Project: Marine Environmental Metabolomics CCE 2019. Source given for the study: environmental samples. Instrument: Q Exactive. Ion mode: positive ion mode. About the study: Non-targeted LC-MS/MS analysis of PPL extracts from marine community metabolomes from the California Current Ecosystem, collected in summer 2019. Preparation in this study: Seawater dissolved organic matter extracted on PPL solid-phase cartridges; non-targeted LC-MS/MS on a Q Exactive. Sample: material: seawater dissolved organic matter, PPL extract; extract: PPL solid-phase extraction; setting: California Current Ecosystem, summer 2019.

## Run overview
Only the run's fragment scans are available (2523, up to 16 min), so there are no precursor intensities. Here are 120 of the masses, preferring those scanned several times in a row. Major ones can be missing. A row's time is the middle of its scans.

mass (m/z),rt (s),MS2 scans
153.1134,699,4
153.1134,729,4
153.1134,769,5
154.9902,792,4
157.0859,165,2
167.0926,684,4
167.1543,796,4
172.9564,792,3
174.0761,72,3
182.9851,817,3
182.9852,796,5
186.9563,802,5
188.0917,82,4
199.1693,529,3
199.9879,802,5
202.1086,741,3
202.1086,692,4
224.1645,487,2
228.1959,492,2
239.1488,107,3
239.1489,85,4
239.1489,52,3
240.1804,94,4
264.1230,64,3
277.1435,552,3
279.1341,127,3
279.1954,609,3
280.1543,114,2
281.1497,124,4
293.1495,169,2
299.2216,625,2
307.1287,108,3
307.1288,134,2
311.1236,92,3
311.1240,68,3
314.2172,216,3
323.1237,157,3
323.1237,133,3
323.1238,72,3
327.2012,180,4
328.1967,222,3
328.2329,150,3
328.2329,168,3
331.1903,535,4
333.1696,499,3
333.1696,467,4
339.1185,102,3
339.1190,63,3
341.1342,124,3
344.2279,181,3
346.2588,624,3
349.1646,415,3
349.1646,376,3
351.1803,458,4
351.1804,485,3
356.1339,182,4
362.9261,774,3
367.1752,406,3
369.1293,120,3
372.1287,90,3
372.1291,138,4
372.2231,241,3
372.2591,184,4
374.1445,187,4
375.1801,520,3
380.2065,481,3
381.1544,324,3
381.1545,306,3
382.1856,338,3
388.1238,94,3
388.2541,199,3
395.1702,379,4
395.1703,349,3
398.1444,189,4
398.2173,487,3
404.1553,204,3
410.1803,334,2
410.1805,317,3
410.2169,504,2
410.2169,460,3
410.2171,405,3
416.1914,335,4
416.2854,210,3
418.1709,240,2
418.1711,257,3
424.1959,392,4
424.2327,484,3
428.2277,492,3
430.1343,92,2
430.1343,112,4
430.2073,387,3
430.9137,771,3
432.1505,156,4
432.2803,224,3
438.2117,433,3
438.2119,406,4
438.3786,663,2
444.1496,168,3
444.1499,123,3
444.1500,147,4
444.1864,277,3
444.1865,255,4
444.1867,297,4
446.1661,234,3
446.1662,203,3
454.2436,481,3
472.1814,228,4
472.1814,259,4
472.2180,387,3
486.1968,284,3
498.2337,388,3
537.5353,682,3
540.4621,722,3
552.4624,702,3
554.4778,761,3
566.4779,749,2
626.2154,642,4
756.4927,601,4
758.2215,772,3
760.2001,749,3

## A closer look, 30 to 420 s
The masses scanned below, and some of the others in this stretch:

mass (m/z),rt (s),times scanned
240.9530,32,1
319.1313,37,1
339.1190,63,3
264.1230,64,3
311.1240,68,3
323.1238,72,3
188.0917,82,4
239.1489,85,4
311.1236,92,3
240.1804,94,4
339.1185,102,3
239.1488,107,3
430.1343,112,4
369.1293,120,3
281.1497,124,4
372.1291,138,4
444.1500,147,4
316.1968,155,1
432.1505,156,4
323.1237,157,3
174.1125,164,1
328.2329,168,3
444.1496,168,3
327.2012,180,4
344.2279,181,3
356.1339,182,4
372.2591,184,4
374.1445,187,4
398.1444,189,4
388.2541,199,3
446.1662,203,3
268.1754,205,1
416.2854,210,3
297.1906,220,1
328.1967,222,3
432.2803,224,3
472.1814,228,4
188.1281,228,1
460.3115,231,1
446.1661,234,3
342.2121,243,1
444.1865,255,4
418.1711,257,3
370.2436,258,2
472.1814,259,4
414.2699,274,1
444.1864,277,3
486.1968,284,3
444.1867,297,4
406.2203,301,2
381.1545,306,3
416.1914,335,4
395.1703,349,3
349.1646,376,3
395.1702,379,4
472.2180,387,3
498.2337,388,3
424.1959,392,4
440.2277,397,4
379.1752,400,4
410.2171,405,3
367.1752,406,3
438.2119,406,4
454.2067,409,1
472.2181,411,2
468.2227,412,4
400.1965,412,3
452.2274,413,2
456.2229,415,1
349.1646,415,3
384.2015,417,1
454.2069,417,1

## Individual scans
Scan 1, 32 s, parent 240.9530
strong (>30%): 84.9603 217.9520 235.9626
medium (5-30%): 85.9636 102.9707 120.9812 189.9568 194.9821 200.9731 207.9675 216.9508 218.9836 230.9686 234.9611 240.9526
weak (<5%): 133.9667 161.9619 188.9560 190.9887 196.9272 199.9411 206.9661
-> Likely inorganic or metal-containing ion.

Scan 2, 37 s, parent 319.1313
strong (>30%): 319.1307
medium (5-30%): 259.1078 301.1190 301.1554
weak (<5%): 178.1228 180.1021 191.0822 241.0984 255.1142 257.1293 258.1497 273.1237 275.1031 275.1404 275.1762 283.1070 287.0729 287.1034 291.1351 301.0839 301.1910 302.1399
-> Unassigned.

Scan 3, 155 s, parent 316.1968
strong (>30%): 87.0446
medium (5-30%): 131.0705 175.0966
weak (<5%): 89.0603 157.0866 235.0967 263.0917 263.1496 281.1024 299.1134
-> Tentative composition C12H30NO8+.

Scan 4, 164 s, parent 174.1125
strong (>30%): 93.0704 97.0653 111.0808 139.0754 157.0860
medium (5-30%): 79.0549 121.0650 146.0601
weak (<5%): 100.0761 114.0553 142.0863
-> Fragment formulas: 157.0860 C8H13O3+, 139.0754 C8H11O2+, 93.0704 C7H9+. Likely formula C8H12O3 ([M+NH4]+, ion C8H16NO3+).

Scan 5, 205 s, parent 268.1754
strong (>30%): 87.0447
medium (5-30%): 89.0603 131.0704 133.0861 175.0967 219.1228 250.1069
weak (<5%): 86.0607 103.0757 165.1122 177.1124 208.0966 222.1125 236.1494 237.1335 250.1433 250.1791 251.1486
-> Likely formula C11H22O6 ([M+NH4]+, ion C11H26NO6+).
Chance of each structure for C11H22O6 [M+NH4]+:
  0.12 methyl 3-[2-[2-(2-methoxyethoxy)ethoxy]ethoxy]propanoate, COCCOCCOCCOCCC(=O)OC
  0.88 other

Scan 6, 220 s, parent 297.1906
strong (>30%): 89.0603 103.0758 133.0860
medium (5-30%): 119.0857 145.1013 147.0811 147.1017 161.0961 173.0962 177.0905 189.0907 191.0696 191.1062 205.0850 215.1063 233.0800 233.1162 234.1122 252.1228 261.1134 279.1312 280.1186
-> Likely formula C13H28O7 ([M+H]+, ion C13H29O7+).
Chance of each structure for C13H28O7 [M+H]+:
  0.46 hexaethylene glycol monomethyl ether, COCCOCCOCCOCCOCCOCCO
  0.54 other

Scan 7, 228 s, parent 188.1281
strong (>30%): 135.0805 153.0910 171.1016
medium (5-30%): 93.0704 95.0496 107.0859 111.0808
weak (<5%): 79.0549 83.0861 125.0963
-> Likely formula C9H14O3 ([M+NH4]+, ion C9H18NO3+). Class: Lactones.
Chance of each structure for C9H14O3 [M+NH4]+:
  0.22 5-(4-oxopentyl)oxolan-2-one, CC(=O)CCCC1CCC(=O)O1
  0.04 6-(3-oxobutyl)oxan-2-one, CC(=O)CCC1CCCC(=O)O1
  0.74 other

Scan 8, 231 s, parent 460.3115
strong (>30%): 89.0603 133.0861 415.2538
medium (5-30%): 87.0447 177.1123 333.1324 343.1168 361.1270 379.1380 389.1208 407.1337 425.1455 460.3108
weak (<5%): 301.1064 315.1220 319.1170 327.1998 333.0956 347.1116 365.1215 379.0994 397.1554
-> Assigned product ions: 177.1123 C8H17O4+, 133.0861 C6H13O3+, 89.0603 C4H9O2+, 87.0447 C4H7O2+. Likely formula C20H42O10 ([M+NH4]+, ion C20H46NO10+). Class: Organooxygen compounds.

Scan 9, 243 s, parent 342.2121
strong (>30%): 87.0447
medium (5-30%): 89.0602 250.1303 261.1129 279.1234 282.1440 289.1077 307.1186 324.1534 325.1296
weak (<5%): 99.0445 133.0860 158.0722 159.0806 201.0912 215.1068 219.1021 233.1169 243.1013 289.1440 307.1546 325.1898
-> Peaks explained: 133.0860 C6H13O3+, 89.0602 C4H9O2+, 87.0447 C4H7O2+. Likely formula C14H28O8 ([M+NH4]+, ion C14H32NO8+).

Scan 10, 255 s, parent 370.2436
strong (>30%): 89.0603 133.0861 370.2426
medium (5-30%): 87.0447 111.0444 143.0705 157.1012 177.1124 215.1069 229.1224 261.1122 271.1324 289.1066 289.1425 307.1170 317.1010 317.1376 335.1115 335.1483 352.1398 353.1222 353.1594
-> Likely formula C16H32O8 ([M+NH4]+, ion C16H36NO8+).

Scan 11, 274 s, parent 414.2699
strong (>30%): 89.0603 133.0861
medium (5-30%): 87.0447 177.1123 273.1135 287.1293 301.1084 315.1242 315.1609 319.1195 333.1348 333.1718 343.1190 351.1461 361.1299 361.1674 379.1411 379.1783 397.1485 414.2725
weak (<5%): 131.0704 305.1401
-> Likely formula C18H36O9 ([M+NH4]+, ion C18H40NO9+).
Chance of each structure:
  0.13 C=COCCOCCOCCOCCOCCOCCOCCOCCO as [M+NH4]+
  0.08 NCCOCCOCCOCCOCCOCCOCCOCCOCCO as [M+H]+
  0.79 other

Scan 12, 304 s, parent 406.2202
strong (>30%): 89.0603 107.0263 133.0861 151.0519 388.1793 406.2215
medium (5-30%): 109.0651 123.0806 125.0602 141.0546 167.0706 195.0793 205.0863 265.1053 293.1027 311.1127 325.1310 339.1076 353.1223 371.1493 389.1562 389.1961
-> Assigned ions: 151.0519 C6H12ClO2+, 133.0861 C6H13O3+, 107.0263 C4H8ClO+, 89.0603 C4H9O2+. Likely formula C16H33ClO8 ([M+NH4]+, ion C16H37ClNO8+). Class: Organooxygen compounds.
Chance of each structure for C16H33ClO8 [M+NH4]+:
  0.47 OCCOCCOCCOCCOCCOCCOCCOCCCl
  0.53 other

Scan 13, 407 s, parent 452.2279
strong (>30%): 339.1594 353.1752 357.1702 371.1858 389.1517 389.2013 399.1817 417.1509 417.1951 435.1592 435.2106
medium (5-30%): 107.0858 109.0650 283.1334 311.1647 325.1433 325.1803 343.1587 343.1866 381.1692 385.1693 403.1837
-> Composition C23H34NO8+; not identified further. A better scan would help confirm this.

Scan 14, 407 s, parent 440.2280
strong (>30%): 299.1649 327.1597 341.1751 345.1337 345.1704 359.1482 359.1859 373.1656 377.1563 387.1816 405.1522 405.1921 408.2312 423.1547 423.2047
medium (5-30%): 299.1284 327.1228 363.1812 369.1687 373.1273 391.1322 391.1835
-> Neutral losses: H2O + NH3 to 405.1921. Likely formula C22H30O8 ([M+NH4]+, ion C22H34NO8+).

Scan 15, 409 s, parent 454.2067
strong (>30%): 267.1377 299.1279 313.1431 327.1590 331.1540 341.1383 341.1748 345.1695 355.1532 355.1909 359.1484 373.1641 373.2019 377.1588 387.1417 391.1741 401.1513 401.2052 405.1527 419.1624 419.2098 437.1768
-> Composition C22H32NO9+; not identified further. A better scan would help confirm this.

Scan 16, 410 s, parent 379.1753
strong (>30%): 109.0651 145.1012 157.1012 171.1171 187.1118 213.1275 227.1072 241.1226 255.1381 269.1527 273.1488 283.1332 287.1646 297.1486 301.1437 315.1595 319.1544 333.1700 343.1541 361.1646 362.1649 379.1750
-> Neutral losses: 2 H2O to 343.1541, CH2O2 to 333.1700, C2H4O2 to 319.1544, CH2O2 + H2O to 315.1595. Likely formula C20H26O7 ([M+H]+, ion C20H27O7+).

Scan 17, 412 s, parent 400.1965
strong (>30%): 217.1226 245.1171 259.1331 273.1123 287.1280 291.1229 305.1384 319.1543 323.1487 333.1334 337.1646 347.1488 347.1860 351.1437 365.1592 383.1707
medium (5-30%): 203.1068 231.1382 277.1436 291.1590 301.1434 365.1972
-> Neutral losses: NH3 to 383.1707. Likely formula C19H26O8 ([M+NH4]+, ion C19H30NO8+).

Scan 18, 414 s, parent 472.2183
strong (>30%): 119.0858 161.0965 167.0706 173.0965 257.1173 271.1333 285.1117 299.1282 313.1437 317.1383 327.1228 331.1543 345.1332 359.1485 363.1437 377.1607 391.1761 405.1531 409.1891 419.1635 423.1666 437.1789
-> Likely formula C22H30O10 ([M+NH4]+, ion C22H34NO10+).

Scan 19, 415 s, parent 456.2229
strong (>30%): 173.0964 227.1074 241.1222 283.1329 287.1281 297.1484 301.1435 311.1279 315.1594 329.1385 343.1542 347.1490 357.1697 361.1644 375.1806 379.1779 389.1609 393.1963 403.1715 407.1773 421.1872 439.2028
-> Neutral losses: H2O + NH3 to 421.1872. Likely formula C22H30O9 ([M+NH4]+, ion C22H34NO9+).

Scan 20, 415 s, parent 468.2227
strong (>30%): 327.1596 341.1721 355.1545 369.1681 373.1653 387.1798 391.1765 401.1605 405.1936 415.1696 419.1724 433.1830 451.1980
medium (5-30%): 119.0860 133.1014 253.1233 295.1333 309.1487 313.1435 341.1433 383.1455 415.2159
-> Neutral losses: NH3 to 451.1980. Peaks explained: 451.1980 C23H31O9+, 419.1724 C22H27O8+, 401.1605 C22H25O7+, 373.1653 C21H25O6+, 355.1545 C21H23O5+, 327.1596 C20H23O4+. Likely formula C23H30O9 ([M+NH4]+, ion C23H34NO9+).

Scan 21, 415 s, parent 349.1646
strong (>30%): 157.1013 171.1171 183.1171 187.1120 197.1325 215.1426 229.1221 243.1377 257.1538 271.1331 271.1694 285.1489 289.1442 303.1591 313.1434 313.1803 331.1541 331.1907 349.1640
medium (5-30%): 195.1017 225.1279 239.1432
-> Neutral losses: H2O to 331.1541, CH2O2 to 303.1591, CH2O2 + H2O to 285.1489, C6H10O5 to 187.1120. Likely formula C19H24O6 ([M+H]+, ion C19H25O6+).

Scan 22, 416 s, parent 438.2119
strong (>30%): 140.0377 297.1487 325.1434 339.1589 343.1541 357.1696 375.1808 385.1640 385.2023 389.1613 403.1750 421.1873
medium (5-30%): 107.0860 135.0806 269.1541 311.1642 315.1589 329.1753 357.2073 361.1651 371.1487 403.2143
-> Neutral losses: NH3 to 421.1873, H2O + NH3 to 403.1750. Likely formula C22H28O8 ([M+NH4]+, ion C22H32NO8+).

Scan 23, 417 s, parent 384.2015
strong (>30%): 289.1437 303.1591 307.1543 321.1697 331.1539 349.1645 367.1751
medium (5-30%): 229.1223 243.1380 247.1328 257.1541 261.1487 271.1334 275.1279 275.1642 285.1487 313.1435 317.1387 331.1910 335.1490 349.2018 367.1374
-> Neutral losses: NH3 to 367.1751, H2O + NH3 to 349.1645. Fragment formulas: 307.1543 C17H23O5+, 289.1437 C17H21O4+, 271.1334 C17H19O3+, 243.1380 C16H19O2+. Likely formula C19H26O7 ([M+NH4]+, ion C19H30NO7+).

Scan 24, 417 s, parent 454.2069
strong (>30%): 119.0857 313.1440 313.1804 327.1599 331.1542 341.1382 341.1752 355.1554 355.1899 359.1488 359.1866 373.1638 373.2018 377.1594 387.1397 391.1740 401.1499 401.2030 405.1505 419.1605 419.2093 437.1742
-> Composition C22H32NO9+; not identified further. A better scan would help confirm this.

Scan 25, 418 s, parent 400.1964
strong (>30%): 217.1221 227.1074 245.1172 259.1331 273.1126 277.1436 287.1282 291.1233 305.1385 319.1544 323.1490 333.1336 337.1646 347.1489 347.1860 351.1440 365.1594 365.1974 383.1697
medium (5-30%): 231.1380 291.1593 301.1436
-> Neutral losses: H2O + NH3 to 365.1594. Fragment formulas: 351.1440 C18H23O7+, 333.1336 C18H21O6+, 305.1385 C17H21O5+. Likely formula C19H26O8 ([M+NH4]+, ion C19H30NO8+).

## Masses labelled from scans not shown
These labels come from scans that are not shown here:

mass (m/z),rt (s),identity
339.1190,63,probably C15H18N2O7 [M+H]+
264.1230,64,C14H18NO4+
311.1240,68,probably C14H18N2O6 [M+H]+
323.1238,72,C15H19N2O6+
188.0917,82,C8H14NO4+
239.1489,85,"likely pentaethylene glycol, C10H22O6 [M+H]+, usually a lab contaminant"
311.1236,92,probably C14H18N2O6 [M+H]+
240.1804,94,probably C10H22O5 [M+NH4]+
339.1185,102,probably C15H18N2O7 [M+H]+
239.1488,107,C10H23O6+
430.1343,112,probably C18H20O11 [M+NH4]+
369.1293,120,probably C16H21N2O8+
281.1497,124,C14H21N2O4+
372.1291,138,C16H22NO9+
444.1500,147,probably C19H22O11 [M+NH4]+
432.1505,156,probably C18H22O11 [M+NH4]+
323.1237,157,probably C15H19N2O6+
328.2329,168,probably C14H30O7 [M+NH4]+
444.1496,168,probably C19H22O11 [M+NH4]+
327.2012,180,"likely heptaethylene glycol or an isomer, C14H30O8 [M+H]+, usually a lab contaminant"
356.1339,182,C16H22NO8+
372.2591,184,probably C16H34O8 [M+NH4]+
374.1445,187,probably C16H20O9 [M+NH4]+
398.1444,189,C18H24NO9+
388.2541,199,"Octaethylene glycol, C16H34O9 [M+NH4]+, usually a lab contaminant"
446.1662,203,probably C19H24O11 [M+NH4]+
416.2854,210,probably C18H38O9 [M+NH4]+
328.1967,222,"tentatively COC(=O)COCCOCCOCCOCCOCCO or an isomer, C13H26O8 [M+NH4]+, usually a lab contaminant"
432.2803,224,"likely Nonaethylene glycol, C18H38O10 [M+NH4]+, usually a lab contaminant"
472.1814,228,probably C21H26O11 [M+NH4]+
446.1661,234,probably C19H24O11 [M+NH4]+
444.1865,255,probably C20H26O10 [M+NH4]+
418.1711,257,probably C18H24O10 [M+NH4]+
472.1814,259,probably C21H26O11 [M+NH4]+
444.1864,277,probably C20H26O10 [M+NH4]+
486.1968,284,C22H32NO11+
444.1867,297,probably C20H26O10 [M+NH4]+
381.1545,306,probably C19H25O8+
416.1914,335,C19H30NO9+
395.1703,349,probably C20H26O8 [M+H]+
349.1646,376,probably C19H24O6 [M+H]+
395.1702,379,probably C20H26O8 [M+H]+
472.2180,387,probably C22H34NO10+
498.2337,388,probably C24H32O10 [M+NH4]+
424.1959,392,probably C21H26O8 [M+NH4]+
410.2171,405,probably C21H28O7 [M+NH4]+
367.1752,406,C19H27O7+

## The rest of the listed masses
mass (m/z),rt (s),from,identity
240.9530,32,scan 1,probably an inorganic or metal-containing ion
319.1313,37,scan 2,unknown
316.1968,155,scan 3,tentatively C12H30NO8+
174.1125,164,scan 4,probably C8H12O3 [M+NH4]+
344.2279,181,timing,"probably [M+NH4]+ of the molecule that gives 327.2012 (likely heptaethylene glycol or an isomer), usually a lab contaminant"
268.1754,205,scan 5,probably C11H22O6 [M+NH4]+
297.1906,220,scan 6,probably C13H28O7 [M+H]+
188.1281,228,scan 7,probably C9H14O3 [M+NH4]+
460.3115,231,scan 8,probably C20H42O10 [M+NH4]+
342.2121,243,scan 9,probably C14H28O8 [M+NH4]+
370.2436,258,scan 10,"probably C16H32O8 [M+NH4]+, in a PEG-type series, so probably a contaminant"
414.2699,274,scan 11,"probably C18H36O9 [M+NH4]+, in a PEG-type series, so probably a contaminant"
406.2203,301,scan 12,"probably C16H33ClO8 [M+NH4]+, in a PEG-type series, so probably a contaminant"
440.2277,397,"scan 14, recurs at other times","probably C22H30O8 [M+NH4]+ (perhaps background, or a peak's tail)"
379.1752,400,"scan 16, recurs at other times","probably C20H26O7 [M+H]+ (perhaps background, or a peak's tail)"
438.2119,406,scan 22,probably C22H28O8 [M+NH4]+
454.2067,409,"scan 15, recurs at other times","probably C22H32NO9+ (perhaps background, or a peak's tail)"
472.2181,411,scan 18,probably C22H30O10 [M+NH4]+
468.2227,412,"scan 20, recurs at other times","probably C23H30O9 [M+NH4]+ (perhaps background, or a peak's tail)"
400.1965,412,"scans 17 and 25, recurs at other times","probably C19H26O8 [M+NH4]+ (perhaps background, or a peak's tail)"
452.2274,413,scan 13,probably C23H34NO8+
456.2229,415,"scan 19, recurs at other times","probably C22H30O9 [M+NH4]+ (perhaps background, or a peak's tail)"
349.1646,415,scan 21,probably C19H24O6 [M+H]+
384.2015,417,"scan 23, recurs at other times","probably C19H26O7 [M+NH4]+ (perhaps background, or a peak's tail)"
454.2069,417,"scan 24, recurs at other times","probably C22H32NO9+ (perhaps background, or a peak's tail)"

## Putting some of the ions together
- At 180 s, 2 masses probably come from one molecule, likely heptaethylene glycol or an isomer (C14H30O8), usually a lab contaminant: 327.2012 [M+H]+ and 344.2279 [M+NH4]+.